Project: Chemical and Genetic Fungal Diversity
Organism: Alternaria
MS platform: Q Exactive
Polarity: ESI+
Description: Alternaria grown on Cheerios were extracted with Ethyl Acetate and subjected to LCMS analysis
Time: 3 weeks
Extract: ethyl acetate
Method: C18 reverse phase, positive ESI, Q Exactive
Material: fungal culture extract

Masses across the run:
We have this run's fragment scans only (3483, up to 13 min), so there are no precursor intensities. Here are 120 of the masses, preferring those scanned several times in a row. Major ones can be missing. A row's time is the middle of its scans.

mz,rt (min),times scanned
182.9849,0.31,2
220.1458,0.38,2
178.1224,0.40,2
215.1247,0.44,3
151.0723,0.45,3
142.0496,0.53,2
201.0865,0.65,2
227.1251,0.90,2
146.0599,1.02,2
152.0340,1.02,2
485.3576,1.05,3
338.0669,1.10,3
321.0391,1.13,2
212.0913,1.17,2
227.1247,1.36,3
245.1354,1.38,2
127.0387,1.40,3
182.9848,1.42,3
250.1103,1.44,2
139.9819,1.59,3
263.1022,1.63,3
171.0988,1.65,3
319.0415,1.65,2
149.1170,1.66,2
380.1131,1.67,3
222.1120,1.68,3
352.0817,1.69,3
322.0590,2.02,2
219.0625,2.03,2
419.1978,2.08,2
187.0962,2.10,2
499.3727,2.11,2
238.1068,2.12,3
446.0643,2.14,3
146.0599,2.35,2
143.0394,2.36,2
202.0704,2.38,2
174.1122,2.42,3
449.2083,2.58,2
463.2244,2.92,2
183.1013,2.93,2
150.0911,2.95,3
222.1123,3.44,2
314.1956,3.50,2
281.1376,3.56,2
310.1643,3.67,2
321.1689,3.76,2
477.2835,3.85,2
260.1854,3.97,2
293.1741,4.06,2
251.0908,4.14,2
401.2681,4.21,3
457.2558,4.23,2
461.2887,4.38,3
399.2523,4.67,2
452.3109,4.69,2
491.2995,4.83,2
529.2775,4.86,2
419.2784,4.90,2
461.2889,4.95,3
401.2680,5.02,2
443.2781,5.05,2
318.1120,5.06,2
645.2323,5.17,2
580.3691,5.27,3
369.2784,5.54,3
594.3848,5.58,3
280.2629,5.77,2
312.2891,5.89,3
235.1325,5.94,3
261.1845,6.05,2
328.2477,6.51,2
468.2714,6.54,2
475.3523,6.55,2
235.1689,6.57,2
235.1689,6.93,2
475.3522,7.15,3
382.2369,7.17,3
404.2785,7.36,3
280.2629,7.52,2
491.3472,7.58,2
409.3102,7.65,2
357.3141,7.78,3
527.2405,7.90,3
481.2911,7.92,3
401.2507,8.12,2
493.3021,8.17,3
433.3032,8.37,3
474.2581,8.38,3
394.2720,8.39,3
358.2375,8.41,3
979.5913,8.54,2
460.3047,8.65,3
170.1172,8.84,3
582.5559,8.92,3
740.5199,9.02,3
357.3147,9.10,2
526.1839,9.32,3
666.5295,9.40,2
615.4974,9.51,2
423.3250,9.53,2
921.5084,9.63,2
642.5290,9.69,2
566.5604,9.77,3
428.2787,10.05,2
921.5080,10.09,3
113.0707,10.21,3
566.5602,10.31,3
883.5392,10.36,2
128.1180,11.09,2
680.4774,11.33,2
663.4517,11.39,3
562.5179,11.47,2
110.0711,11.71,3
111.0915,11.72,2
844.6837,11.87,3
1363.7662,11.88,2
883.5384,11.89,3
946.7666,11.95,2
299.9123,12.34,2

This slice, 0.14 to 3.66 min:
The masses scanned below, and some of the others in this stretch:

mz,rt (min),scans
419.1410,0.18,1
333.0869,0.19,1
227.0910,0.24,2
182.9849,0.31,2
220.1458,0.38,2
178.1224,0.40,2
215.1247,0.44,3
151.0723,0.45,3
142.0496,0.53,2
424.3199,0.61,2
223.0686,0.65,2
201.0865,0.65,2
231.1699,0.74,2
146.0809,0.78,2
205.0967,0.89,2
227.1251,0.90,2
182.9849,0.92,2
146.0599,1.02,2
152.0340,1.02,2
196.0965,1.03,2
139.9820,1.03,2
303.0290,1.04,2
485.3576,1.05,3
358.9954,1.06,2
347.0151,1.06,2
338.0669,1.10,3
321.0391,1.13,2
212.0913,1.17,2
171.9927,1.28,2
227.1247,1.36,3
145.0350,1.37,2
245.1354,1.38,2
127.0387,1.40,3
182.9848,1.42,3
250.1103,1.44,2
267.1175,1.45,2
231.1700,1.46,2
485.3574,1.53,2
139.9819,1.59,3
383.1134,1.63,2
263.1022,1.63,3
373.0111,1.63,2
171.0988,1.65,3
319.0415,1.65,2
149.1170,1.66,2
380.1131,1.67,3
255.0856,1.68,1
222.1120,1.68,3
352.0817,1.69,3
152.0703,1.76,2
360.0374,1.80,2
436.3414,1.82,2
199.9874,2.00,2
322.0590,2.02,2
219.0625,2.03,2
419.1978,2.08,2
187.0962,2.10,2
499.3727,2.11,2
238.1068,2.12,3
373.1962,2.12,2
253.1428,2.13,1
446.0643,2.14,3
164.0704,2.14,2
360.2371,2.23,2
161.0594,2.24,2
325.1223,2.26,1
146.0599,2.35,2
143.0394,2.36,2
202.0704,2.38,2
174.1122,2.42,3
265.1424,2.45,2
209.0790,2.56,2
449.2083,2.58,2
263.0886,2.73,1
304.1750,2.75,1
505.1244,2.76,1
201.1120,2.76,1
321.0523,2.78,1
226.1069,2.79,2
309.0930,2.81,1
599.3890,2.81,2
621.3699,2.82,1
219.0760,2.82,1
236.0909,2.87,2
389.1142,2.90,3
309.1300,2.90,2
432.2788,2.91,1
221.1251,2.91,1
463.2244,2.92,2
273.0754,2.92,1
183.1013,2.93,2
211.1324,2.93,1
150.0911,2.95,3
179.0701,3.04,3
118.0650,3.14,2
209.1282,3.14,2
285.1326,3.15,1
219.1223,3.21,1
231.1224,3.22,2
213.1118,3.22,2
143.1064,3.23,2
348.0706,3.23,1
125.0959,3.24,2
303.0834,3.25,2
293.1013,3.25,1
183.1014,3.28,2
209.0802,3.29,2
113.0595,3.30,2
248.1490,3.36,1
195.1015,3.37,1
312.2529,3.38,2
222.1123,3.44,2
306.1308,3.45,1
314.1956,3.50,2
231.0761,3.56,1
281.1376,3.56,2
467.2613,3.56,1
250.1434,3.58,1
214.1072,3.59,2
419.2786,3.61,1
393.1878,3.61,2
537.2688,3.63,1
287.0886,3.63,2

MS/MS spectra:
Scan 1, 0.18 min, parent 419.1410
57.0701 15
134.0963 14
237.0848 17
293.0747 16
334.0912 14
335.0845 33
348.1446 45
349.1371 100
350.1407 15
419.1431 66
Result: Low-mass fragments fit 134.0963 C9H12N+, 57.0701 C4H9+. Ranked ion formulas (unconfirmed): C16H27N4O5S2+ 0.19.

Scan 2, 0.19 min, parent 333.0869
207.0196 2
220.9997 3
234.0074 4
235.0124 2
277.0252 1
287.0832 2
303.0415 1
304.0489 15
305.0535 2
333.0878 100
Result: Likely metal adduct ion. Confidence 0.68.

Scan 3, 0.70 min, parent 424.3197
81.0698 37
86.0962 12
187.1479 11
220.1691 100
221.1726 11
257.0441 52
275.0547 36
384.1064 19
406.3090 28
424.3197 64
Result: Likely formula C28H41NO2 ([M+H]+, ion C28H42NO2+). Confidence 0.80.
Peaks:
- m/z 81.0698 C6H9+
- m/z 86.0962 C5H12N+
- m/z 187.1479 C14H19+
- m/z 220.1691 C14H22NO+
- m/z 406.3090 C28H40NO+ loss of H2O
- m/z 424.3197 C28H42NO2+ precursor
Ranked candidates for C28H41NO2 [M+H]+:
- CC1=CC2C3C(C=CC4C(C)CC(C)CC43C)C(=O)C23C(=O)NC(CC(C)C)C3C1C (in silico) (0.16)
- something else (0.84)

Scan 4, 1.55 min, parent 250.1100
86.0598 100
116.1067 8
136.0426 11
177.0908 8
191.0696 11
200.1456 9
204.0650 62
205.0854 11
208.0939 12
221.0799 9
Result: Composition C10H20NO4S+; not identified further. A better scan would help confirm this. Confidence 0.91.

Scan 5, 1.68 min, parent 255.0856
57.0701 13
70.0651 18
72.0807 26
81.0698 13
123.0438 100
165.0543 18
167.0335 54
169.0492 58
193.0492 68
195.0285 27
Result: Mass differences fit C5H8O4 to 123.0438. Low-mass fragments fit 169.0492 C8H9O4+, 123.0438 C7H7O2+, 81.0698 C6H9+, 72.0807 C4H10N+, 70.0651 C4H8N+, 57.0701 C4H9+. Often a marker: 70.0651 (proline immonium); isomers are possible.

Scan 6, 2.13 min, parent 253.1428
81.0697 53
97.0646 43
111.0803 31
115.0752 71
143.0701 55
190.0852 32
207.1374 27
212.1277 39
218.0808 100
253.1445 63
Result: Likely formula C14H20O4 ([M+H]+, ion C14H21O4+). Confidence 0.76.
Peaks:
- m/z 81.0697 C6H9+ loss of C8H12O4
- m/z 97.0646 C6H9O+ loss of C8H12O3
- m/z 111.0803 C7H11O+ loss of C7H10O3
- m/z 115.0752 C6H11O2+ loss of C8H10O2
- m/z 143.0701 C7H11O3+ loss of C7H10O
- m/z 207.1374 C13H19O2+ loss of CH2O2
- m/z 253.1445 C14H21O4+ precursor

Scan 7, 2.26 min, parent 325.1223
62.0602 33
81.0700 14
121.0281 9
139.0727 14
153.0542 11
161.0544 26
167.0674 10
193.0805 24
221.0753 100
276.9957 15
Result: Mass differences fit C5H8O4 to 193.0805. Low-mass fragments fit 153.0542 C8H9O3+, 81.0700 C6H9+, 62.0602 C2H8NO+.

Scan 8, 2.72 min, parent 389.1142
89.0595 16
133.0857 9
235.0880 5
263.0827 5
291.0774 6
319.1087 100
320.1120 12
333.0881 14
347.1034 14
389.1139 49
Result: Likely metal adduct ion. Confidence 0.74.

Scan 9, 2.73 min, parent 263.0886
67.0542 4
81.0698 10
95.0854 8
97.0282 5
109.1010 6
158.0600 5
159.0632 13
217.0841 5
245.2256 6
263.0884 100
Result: Likely formula C12H16O5 ([M+Na]+, ion C12H16NaO5+). Confidence 0.88.
Peaks:
- m/z 67.0542 C5H7+ loss of C7H9NaO5
- m/z 81.0698 C6H9+ loss of C6H7NaO5
- m/z 95.0854 C7H11+ loss of C5H5NaO5
- m/z 97.0282 C5H5O2+ loss of C7H11NaO3
- m/z 109.1010 C8H13+ loss of C4H3NaO5
- m/z 159.0632 C5H12NaO4+ loss of C7H4O
- m/z 263.0884 C12H16NaO5+ precursor

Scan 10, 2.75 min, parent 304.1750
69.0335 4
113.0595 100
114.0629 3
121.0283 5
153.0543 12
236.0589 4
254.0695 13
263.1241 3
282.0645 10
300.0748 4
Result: Tentatively C=C(C)C(=O)OCCOCCOCCOC(=O)C(=C)C (C14H22O6, [M+NH4]+). Confidence 0.63. Likely class: Carboxylic acids and derivatives.
Peaks:
- m/z 113.0595 C6H9O2+ loss of C8H17NO4
- m/z 121.0283 C7H5O2+
- m/z 153.0543 C8H9O3+
Ranked candidates for C14H22O6 [M+NH4]+:
- C=C(C)C(=O)OCCOCCOCCOC(=O)C(=C)C (0.63)
- something else (0.37)

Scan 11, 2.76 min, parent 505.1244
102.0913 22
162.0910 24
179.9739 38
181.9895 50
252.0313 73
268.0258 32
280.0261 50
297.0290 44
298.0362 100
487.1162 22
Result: Probably not a sample metabolite as such: iron adduct ion, FeC16H35NO11S+. Confidence 0.71.

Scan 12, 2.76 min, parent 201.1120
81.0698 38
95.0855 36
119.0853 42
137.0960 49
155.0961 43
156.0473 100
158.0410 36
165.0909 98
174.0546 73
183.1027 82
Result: Composition C10H17O4+; not identified further. A better scan would help confirm this.

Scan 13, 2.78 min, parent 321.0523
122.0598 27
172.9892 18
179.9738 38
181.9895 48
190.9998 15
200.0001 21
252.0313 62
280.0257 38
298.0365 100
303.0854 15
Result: Probably not a sample metabolite as such: iron adduct ion, FeC13H17N2O4+. Confidence 0.72.

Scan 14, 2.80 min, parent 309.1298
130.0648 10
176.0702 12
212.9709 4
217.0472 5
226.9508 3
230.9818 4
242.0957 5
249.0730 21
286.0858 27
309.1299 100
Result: Tentative composition C14H22NaO6+. This ion alone may not settle the call.

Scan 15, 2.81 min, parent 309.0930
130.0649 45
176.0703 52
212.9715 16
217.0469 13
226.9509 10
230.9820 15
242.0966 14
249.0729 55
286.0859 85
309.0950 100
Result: Probably not a sample metabolite as such: calcium adduct ion, CaC13H21N2O2S+. Confidence 0.60.

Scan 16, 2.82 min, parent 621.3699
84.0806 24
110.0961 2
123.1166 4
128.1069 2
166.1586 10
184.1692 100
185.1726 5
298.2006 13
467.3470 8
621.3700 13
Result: Low-mass fragments fit 166.1586 C11H20N+, 84.0806 C5H10N+. Often a marker: 84.0806 (lysine or pipecolate immonium); isomers are possible.

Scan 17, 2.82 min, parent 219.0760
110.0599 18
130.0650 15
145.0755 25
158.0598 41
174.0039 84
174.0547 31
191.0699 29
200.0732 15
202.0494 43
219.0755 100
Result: Tentative composition C11H11N2O3+.

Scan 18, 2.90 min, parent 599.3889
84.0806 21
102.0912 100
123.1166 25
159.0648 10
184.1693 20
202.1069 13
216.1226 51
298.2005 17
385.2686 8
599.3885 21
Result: Ranked ion formulas (unconfirmed): C31H55N2O9+ 0.55. If C31H55N2O9+: assigned product ions: 385.2686 C20H37N2O5+, 298.2005 C16H28NO4+, 216.1226 C10H18NO4+, 202.1069 C9H16NO4+, 184.1693 C11H22NO+, 159.0648 C7H11O4+, 123.1166 C9H15+, 102.0912 C5H12NO+, 84.0806 C5H10N+.

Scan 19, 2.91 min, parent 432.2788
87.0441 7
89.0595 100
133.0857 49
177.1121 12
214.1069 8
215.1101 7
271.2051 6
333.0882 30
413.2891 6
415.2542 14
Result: [M+NH4]+ of C18H38O10, probably Nonaethylene glycol, OCCOCCOCCOCCOCCOCCOCCOCCOCCO. Confidence 0.84. Likely class: Organooxygen compounds.
Peaks:
- m/z 87.0441 C4H7O2+
- m/z 89.0595 C4H9O2+ (piece *CCOCCO)
- m/z 133.0857 C6H13O3+ (piece *CCOCCOCCO)
- m/z 177.1121 C8H17O4+ (piece *CCOCCOCCOCCO)
- m/z 214.1069 C10H16NO4+
- m/z 415.2542 C18H39O10+ loss of NH3
Ranked candidates for C18H38O10 [M+NH4]+:
- Nonaethylene glycol, OCCOCCOCCOCCOCCOCCOCCOCCOCCO (0.84)
- something else (0.16)

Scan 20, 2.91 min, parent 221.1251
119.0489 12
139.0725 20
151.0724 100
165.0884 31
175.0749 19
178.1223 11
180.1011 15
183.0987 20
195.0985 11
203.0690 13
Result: Unassigned.

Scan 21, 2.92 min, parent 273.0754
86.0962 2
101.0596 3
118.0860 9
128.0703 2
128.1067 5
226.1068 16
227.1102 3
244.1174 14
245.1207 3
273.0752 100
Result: Low-mass fragments fit 128.1067 C7H14NO+, 128.0703 C6H10NO2+, 118.0860 C5H12NO2+, 101.0596 C5H9O2+, 86.0962 C5H12N+.

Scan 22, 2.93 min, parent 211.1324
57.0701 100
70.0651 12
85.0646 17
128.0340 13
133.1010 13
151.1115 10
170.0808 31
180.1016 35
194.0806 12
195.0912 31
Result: Mass differences fit C2H4O2 to 151.1115. Low-mass fragments fit 151.1115 C10H15O+, 133.1010 C10H13+, 85.0646 C5H9O+, 57.0701 C4H9+.

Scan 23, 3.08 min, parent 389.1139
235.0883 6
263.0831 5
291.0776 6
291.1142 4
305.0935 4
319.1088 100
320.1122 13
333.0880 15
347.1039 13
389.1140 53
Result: Likely metal adduct ion. Confidence 0.74.

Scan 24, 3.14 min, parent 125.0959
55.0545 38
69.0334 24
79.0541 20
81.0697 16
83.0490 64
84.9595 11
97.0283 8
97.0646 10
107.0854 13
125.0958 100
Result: Composition C8H13O+; not identified further. Confidence 0.99.
Peaks:
- m/z 55.0545 C4H7+ loss of C4H6O
- m/z 69.0334 C4H5O+ loss of C4H8
- m/z 79.0541 C6H7+ loss of C2H6O
- m/z 81.0697 C6H9+ loss of C2H4O
- m/z 83.0490 C5H7O+ loss of C3H6
- m/z 97.0646 C6H9O+ loss of C2H4
- m/z 107.0854 C8H11+ loss of H2O
- m/z 125.0958 C8H13O+ precursor

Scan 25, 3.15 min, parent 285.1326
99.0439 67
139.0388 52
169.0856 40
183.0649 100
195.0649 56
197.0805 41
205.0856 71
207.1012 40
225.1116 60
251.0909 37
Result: Likely formula C14H20O6 ([M+H]+, ion C14H21O6+). Confidence 0.97.
Peaks:
- m/z 99.0439 C5H7O2+ loss of C9H14O4
- m/z 139.0388 C7H7O3+ loss of C7H14O3
- m/z 169.0856 C9H13O3+ loss of C5H8O3
- m/z 183.0649 C9H11O4+ loss of C5H10O2
- m/z 195.0649 C10H11O4+ loss of C4H10O2
- m/z 197.0805 C10H13O4+ loss of C4H8O2
- m/z 205.0856 C12H13O3+
- m/z 207.1012 C12H15O3+ loss of C2H6O3
- m/z 225.1116 C12H17O4+ loss of C2H4O2
- m/z 251.0909 C13H15O5+

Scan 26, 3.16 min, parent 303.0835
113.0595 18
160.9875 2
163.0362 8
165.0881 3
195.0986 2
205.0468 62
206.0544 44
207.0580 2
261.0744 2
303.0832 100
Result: Likely formula C14H16O6 ([M+Na]+, ion C14H16NaO6+). Confidence 0.99.
Peaks:
- m/z 113.0595 C6H9O2+ loss of C8H7NaO4
- m/z 163.0362 C7H8NaO3+ loss of C7H8O3
- m/z 205.0468 C9H10NaO4+ loss of C5H6O2
- m/z 206.0544 C9H11NaO4+•
- m/z 303.0832 C14H16NaO6+ precursor
Ranked candidates for C14H16O6 [M+Na]+:
- COc1cc(C(C)(O)C2OC(=O)C=C2C)oc(=O)c1C (in silico) (0.14)
- COC1=CC(=O)OC2(C)C1C1C(OC)=CC(=O)OC12C (0.04)
- something else (0.82)

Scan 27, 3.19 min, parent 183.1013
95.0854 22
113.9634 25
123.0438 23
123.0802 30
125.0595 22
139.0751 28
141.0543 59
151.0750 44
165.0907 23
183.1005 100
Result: Composition C10H15O3+; not identified further. Confidence 1.00.
Peaks:
- m/z 95.0854 C7H11+ loss of C3H4O3
- m/z 123.0438 C7H7O2+ loss of C3H8O
- m/z 123.0802 C8H11O+ loss of C2H4O2
- m/z 125.0595 C7H9O2+ loss of C3H6O
- m/z 139.0751 C8H11O2+ loss of C2H4O
- m/z 141.0543 C7H9O3+ loss of C3H6
- m/z 151.0750 C9H11O2+ loss of CH4O
- m/z 165.0907 C10H13O2+ loss of H2O
- m/z 183.1005 C10H15O3+ precursor

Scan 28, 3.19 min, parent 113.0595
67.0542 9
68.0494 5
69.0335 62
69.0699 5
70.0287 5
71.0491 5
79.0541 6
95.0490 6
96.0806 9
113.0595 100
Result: Composition C6H9O2+; not identified further. Possibly formed in the source. Confidence 1.00.
Peaks:
- m/z 67.0542 C5H7+ loss of CH2O2
- m/z 69.0335 C4H5O+ loss of C2H4O
- m/z 69.0699 C5H9+ loss of CO2
- m/z 71.0491 C4H7O+ loss of C2H2O
- m/z 95.0490 C6H7O+ loss of H2O
- m/z 113.0595 C6H9O2+ precursor

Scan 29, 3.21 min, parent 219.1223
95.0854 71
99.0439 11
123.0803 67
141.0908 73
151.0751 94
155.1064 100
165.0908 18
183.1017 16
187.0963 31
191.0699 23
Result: Likely formula C10H18O5 ([M+H]+, ion C10H19O5+). Confidence 1.00.
Peaks:
- m/z 95.0854 C7H11+ loss of C3H8O5
- m/z 99.0439 C5H7O2+ loss of C5H12O3
- m/z 123.0803 C8H11O+
- m/z 141.0908 C8H13O2+ loss of C2H6O3
- m/z 151.0751 C9H11O2+
- m/z 155.1064 C9H15O2+ loss of CH2O2 + H2O
- m/z 165.0908 C10H13O2+ loss of 3 H2O
- m/z 183.1017 C10H15O3+ loss of 2 H2O
- m/z 187.0963 C9H15O4+ loss of CH4O

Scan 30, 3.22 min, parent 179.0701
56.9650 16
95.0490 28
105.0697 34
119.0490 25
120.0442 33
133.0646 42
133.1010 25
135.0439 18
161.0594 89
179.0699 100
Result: Likely formula C10H10O3 ([M+H]+, ion C10H11O3+). Confidence 0.87.
Peaks:
- m/z 95.0490 C6H7O+ loss of C4H4O2
- m/z 105.0697 C8H9+ loss of C2H2O3
- m/z 119.0490 C8H7O+ loss of C2H4O2
- m/z 133.0646 C9H9O+ loss of CH2O2
- m/z 135.0439 C8H7O2+ loss of C2H4O
- m/z 161.0594 C10H9O2+ loss of H2O
- m/z 179.0699 C10H11O3+ precursor

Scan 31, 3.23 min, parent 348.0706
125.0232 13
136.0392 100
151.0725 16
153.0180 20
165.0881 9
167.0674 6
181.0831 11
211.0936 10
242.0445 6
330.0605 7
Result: Likely formula C16H13NO8 ([M+H]+, ion C16H14NO8+). Confidence 0.85. Likely class: Benzene and substituted derivatives.
Peaks:
- m/z 125.0232 C6H5O3+
- m/z 136.0392 C7H6NO2+
- m/z 153.0180 C7H5O4+ loss of C9H9NO4
- m/z 242.0445 C13H8NO4+ loss of C3H6O4
- m/z 330.0605 C16H12NO7+ loss of H2O

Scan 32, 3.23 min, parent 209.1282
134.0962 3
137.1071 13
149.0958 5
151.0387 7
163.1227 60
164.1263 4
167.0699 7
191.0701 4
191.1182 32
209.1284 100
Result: Composition C11H17N2O2+; not identified further. Confidence 0.98.
Peaks:
- m/z 134.0962 C9H12N+ loss of C2H5NO2
- m/z 137.1071 C8H13N2+ loss of C3H4O2
- m/z 149.0958 C10H13O+ loss of CH4N2O
- m/z 163.1227 C10H15N2+ loss of CH2O2
- m/z 191.1182 C11H15N2O+ loss of H2O
- m/z 209.1284 C11H17N2O2+ precursor

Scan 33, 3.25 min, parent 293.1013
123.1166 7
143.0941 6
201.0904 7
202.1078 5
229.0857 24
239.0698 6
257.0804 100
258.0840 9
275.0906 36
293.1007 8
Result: C15H16O6, [M+H]+: Altenuene or an isomer (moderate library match). COc1cc(O)c2c(c1)C1=CC(O)C(O)CC1(C)OC2=O. Compound class: Organoheterocyclic compounds / Benzopyrans.
Peaks:
- m/z 201.0904 C13H13O2+ loss of C2H4O4
- m/z 229.0857 C14H13O3+ loss of CH2O2 + H2O
- m/z 239.0698 C15H11O3+ loss of 3 H2O
- m/z 257.0804 C15H13O4+ loss of 2 H2O
- m/z 275.0906 C15H15O5+ loss of H2O
- m/z 293.1007 C15H17O6+ precursor

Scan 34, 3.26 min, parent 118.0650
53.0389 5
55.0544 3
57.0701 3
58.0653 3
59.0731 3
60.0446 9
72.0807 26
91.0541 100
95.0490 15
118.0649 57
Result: Composition C8H8N+; not identified further. Confidence 1.00.
Peaks:
- m/z 53.0389 C4H5+ loss of C4H3N
- m/z 91.0541 C7H7+ loss of HCN
- m/z 118.0649 C8H8N+ precursor

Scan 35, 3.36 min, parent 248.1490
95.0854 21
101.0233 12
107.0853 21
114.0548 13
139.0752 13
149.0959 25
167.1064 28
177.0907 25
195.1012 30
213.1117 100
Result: Composition C11H22NO5+; not identified further. Confidence 1.00.
Peaks:
- m/z 95.0854 C7H11+ loss of C4H11NO5
- m/z 101.0233 C4H5O3+ loss of C7H17NO2
- m/z 107.0853 C8H11+
- m/z 139.0752 C8H11O2+
- m/z 149.0959 C10H13O+
- m/z 167.1064 C10H15O2+
- m/z 177.0907 C11H13O2+
- m/z 195.1012 C11H15O3+ loss of 2 H2O + NH3
- m/z 213.1117 C11H17O4+ loss of H2O + NH3

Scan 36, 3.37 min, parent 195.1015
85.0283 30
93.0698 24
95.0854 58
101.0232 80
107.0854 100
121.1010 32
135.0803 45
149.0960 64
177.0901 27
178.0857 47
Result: Composition C11H15O3+; not identified further. Confidence 1.00.
Peaks:
- m/z 85.0283 C4H5O2+ loss of C7H10O
- m/z 93.0698 C7H9+ loss of C4H6O3
- m/z 95.0854 C7H11+ loss of C4H4O3
- m/z 101.0232 C4H5O3+ loss of C7H10
- m/z 107.0854 C8H11+ loss of C3H4O3
- m/z 135.0803 C9H11O+ loss of C2H4O2
- m/z 149.0960 C10H13O+ loss of CH2O2
- m/z 177.0901 C11H13O2+ loss of H2O

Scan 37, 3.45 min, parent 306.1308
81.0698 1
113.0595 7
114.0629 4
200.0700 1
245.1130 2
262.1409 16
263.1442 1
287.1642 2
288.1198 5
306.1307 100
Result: Likely formula C14H21NO5 ([M+Na]+, ion C14H21NNaO5+). Confidence 0.93.
Peaks:
- m/z 81.0698 C6H9+
- m/z 113.0595 C6H9O2+ loss of C8H12NNaO3
- m/z 200.0700 C12H10NO2+
- m/z 262.1409 C13H21NNaO3+ loss of CO2
- m/z 288.1198 C14H19NNaO4+ loss of H2O
- m/z 306.1307 C14H21NNaO5+ precursor

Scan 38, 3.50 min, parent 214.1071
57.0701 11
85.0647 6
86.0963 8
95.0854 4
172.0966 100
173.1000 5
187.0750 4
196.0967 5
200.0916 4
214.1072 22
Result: Composition C10H16NO4+; not identified further. Confidence 1.00.
Peaks:
- m/z 57.0701 C4H9+ loss of C6H7NO4
- m/z 85.0647 C5H9O+ loss of C5H7NO3
- m/z 86.0963 C5H12N+ loss of C5H4O4
- m/z 172.0966 C8H14NO3+ loss of C2H2O
- m/z 196.0967 C10H14NO3+ loss of H2O
- m/z 214.1072 C10H16NO4+ precursor

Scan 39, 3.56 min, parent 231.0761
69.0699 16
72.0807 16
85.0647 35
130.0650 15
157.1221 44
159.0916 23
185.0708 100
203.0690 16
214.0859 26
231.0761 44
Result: Tentative composition C12H11N2O3+.

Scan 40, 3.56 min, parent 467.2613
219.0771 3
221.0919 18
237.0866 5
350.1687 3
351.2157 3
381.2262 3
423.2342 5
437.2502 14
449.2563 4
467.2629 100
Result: Likely formula C23H40O8 ([M+Na]+, ion C23H40NaO8+). A better scan would help confirm this. Confidence 0.87.
Peaks:
- m/z 350.1687 C17H27NaO6+•
- m/z 351.2157 C20H31O5+
- m/z 381.2262 C21H33O6+
- m/z 423.2342 C21H36NaO7+ loss of C2H4O
- m/z 437.2502 C22H38NaO7+ loss of CH2O
- m/z 467.2629 C23H40NaO8+ precursor

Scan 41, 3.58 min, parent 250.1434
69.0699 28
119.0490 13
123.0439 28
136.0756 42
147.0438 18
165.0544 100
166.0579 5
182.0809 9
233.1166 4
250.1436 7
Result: Composition C14H20NO3+; not identified further. Confidence 1.00. Likely class: Carboxylic acids and derivatives.
Peaks:
- m/z 69.0699 C5H9+ loss of C9H11NO3
- m/z 119.0490 C8H7O+ loss of C6H13NO2
- m/z 123.0439 C7H7O2+ loss of C7H13NO
- m/z 136.0756 C8H10NO+ loss of C6H10O2
- m/z 147.0438 C9H7O2+ loss of C5H13NO
- m/z 165.0544 C9H9O3+ loss of C5H11N
- m/z 182.0809 C9H12NO3+ loss of C5H8
- m/z 233.1166 C14H17O3+ loss of NH3
- m/z 250.1436 C14H20NO3+ precursor

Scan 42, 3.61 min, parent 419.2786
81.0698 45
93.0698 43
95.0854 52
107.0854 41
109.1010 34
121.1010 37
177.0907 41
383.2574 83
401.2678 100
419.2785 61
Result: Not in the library, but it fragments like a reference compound (CC(CCC(=O)O)C1CCC2C3CC(=O)C4CC(O)CCC4(C)C3CCC12C) offset by +27.9949 = +CO. That gives C25H38O5 ([M+H]+). The link is tentative.
Peaks:
- m/z 81.0698 C6H9+
- m/z 93.0698 C7H9+
- m/z 95.0854 C7H11+
- m/z 107.0854 C8H11+
- m/z 109.1010 C8H13+
- m/z 383.2574 C25H35O3+ loss of 2 H2O
- m/z 401.2678 C25H37O4+ loss of H2O
- m/z 419.2785 C25H39O5+ precursor

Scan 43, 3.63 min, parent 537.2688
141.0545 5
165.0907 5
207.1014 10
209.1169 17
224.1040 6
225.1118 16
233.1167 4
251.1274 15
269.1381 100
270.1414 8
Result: Composition C28H41O10+; not identified further. Confidence 0.99. Likely class: Pyrans.
Peaks:
- m/z 141.0545 C7H9O3+
- m/z 165.0907 C10H13O2+
- m/z 207.1014 C12H15O3+
- m/z 209.1169 C12H17O3+
- m/z 225.1118 C12H17O4+
- m/z 251.1274 C14H19O4+
- m/z 269.1381 C14H21O5+

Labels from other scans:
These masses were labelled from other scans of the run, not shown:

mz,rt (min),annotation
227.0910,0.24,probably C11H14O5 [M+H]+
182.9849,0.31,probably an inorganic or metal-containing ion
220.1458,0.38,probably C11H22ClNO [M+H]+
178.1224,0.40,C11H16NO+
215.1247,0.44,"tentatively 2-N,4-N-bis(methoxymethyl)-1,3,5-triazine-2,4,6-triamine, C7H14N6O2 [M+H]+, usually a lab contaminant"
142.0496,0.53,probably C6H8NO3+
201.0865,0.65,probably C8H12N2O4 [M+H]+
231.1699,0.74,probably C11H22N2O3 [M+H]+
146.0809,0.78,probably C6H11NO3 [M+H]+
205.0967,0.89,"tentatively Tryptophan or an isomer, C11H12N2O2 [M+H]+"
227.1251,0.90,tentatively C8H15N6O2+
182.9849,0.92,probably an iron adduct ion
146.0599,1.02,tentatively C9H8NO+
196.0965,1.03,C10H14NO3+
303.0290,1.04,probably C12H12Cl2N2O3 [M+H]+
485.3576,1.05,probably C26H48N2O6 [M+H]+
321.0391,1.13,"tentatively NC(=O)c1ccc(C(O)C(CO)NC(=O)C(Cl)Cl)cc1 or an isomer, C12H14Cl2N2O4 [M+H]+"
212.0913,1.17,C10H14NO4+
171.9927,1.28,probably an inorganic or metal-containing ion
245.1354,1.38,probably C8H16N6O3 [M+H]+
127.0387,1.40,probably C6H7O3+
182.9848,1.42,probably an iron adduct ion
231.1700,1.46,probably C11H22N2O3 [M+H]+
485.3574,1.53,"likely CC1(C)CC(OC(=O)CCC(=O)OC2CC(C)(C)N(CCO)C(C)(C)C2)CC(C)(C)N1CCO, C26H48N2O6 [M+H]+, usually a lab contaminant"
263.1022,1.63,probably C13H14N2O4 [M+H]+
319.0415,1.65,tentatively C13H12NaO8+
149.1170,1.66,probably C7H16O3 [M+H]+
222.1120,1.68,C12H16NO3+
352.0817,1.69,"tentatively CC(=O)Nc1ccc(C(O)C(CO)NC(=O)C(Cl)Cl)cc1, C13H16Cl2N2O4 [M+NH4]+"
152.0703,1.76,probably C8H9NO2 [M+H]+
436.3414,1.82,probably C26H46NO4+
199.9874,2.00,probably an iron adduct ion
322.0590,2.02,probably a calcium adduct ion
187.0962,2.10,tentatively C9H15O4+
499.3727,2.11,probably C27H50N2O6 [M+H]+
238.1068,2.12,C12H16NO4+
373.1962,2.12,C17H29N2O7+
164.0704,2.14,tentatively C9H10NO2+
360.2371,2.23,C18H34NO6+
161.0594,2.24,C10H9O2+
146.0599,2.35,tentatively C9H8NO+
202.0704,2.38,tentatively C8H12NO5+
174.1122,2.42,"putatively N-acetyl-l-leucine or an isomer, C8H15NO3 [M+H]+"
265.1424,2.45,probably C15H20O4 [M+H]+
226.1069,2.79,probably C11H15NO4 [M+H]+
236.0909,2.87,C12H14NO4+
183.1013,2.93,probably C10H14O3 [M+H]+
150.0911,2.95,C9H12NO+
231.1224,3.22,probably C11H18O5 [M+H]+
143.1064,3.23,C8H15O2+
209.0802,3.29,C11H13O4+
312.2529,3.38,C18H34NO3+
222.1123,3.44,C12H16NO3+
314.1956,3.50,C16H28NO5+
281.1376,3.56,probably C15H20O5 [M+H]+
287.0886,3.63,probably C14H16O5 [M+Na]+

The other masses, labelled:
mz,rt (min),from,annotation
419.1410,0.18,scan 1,no label
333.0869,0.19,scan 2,probably a metal adduct ion
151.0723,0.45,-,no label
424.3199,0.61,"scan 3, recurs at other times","probably C28H41NO2 [M+H]+ (perhaps background, or a peak's tail)"
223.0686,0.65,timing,probably [M+Na]+ of the molecule that gives 201.0865 (C8H12N2O4)
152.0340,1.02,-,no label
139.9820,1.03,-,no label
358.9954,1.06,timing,probably [M+K]+ of the molecule that gives 321.0391 (tentatively NC(=O)c1ccc(C(O)C(CO)NC(=O)C(Cl)Cl)cc1 or an isomer)
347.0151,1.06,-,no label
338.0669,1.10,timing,probably [M+NH4]+ of the molecule that gives 321.0391 (tentatively NC(=O)c1ccc(C(O)C(CO)NC(=O)C(Cl)Cl)cc1 or an isomer)
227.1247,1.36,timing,probably [M+H-H2O]+ of the molecule that gives 245.1354 (C8H16N6O3)
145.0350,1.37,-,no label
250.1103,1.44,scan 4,probably C10H20NO4S+
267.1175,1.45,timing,probably [M+Na]+ of the molecule that gives 245.1354 (C8H16N6O3)
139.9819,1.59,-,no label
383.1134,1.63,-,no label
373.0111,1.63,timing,probably [M+K]+ of the molecule that gives 352.0817 (tentatively CC(=O)Nc1ccc(C(O)C(CO)NC(=O)C(Cl)Cl)cc1)
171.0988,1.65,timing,probably [M+Na]+ of the molecule that gives 149.1170 (C7H16O3)
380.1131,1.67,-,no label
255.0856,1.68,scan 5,no label
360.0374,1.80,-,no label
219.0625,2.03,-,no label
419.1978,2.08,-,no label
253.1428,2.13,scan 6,probably C14H20O4 [M+H]+
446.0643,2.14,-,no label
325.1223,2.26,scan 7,no label
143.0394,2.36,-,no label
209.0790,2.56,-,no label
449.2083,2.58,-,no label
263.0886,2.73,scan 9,probably C12H16O5 [M+Na]+
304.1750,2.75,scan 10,"tentatively C=C(C)C(=O)OCCOCCOCCOC(=O)C(=C)C, C14H22O6 [M+NH4]+, usually a lab contaminant"
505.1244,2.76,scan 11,probably an iron adduct ion
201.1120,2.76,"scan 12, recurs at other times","probably C10H17O4+ (perhaps background, or a peak's tail)"
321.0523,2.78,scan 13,probably an iron adduct ion
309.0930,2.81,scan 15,probably a calcium adduct ion
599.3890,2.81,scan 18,no label
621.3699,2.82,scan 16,no label
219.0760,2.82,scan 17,tentatively C11H11N2O3+
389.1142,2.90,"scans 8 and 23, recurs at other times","probably a metal adduct ion (perhaps background, or a peak's tail)"
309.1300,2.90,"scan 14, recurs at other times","tentatively C14H22NaO6+ (perhaps background, or a peak's tail)"
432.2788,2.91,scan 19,"likely Nonaethylene glycol, C18H38O10 [M+NH4]+, usually a lab contaminant"
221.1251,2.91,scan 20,no label
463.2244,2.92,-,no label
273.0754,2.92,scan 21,no label
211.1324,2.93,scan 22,no label
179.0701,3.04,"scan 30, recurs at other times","probably C10H10O3 [M+H]+ (perhaps background, or a peak's tail)"
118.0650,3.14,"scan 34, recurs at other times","C8H8N+ (perhaps background, or a peak's tail)"
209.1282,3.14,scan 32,C11H17N2O2+
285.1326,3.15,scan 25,probably C14H20O6 [M+H]+
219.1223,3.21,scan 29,probably C10H18O5 [M+H]+
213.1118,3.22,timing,probably [M+H-H2O]+ of the molecule that gives 231.1224 (C11H18O5)
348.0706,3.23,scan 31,probably C16H13NO8 [M+H]+
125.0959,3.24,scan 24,C8H13O+
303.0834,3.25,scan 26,probably C14H16O6 [M+Na]+
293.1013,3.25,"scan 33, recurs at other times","tentatively Altenuene or an isomer, C15H16O6 [M+H]+ (perhaps background, or a peak's tail)"
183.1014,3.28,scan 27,C10H15O3+
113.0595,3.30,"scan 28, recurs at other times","C6H9O2+ (perhaps background, or a peak's tail)"
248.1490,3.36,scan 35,C11H22NO5+
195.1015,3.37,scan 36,C11H15O3+
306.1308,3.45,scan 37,probably C14H21NO5 [M+Na]+
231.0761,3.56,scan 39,tentatively C12H11N2O3+
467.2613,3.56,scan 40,probably C23H40O8 [M+Na]+
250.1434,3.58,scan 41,C14H20NO3+
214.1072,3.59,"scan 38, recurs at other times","C10H16NO4+ (perhaps background, or a peak's tail)"
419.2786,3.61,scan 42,probably C25H38O5 [M+H]+
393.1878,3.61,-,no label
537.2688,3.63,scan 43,C28H41O10+

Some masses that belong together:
- At 0.65 min, 2 masses probably come from one molecule, C8H12N2O4: 201.0865 [M+H]+ and 223.0686 [M+Na]+.
- At 1.13 min, 3 masses probably come from one molecule, tentatively NC(=O)c1ccc(C(O)C(CO)NC(=O)C(Cl)Cl)cc1 or an isomer (C12H14Cl2N2O4): 321.0391 [M+H]+, 338.0669 [M+NH4]+ and 358.9954 [M+K]+.
- At 1.38 min, 3 masses probably come from one molecule, C8H16N6O3: 245.1354 [M+H]+, 267.1175 [M+Na]+ and 227.1247 [M+H-H2O]+.
- At 1.66 min, 2 masses probably come from one molecule, C7H16O3: 149.1170 [M+H]+ and 171.0988 [M+Na]+.
- At 1.69 min, 2 masses probably come from one molecule, tentatively CC(=O)Nc1ccc(C(O)C(CO)NC(=O)C(Cl)Cl)cc1 (C13H16Cl2N2O4): 352.0817 [M+NH4]+ and 373.0111 [M+K]+.
- At 3.22 min, 2 masses probably come from one molecule, C11H18O5: 231.1224 [M+H]+ and 213.1118 [M+H-H2O]+.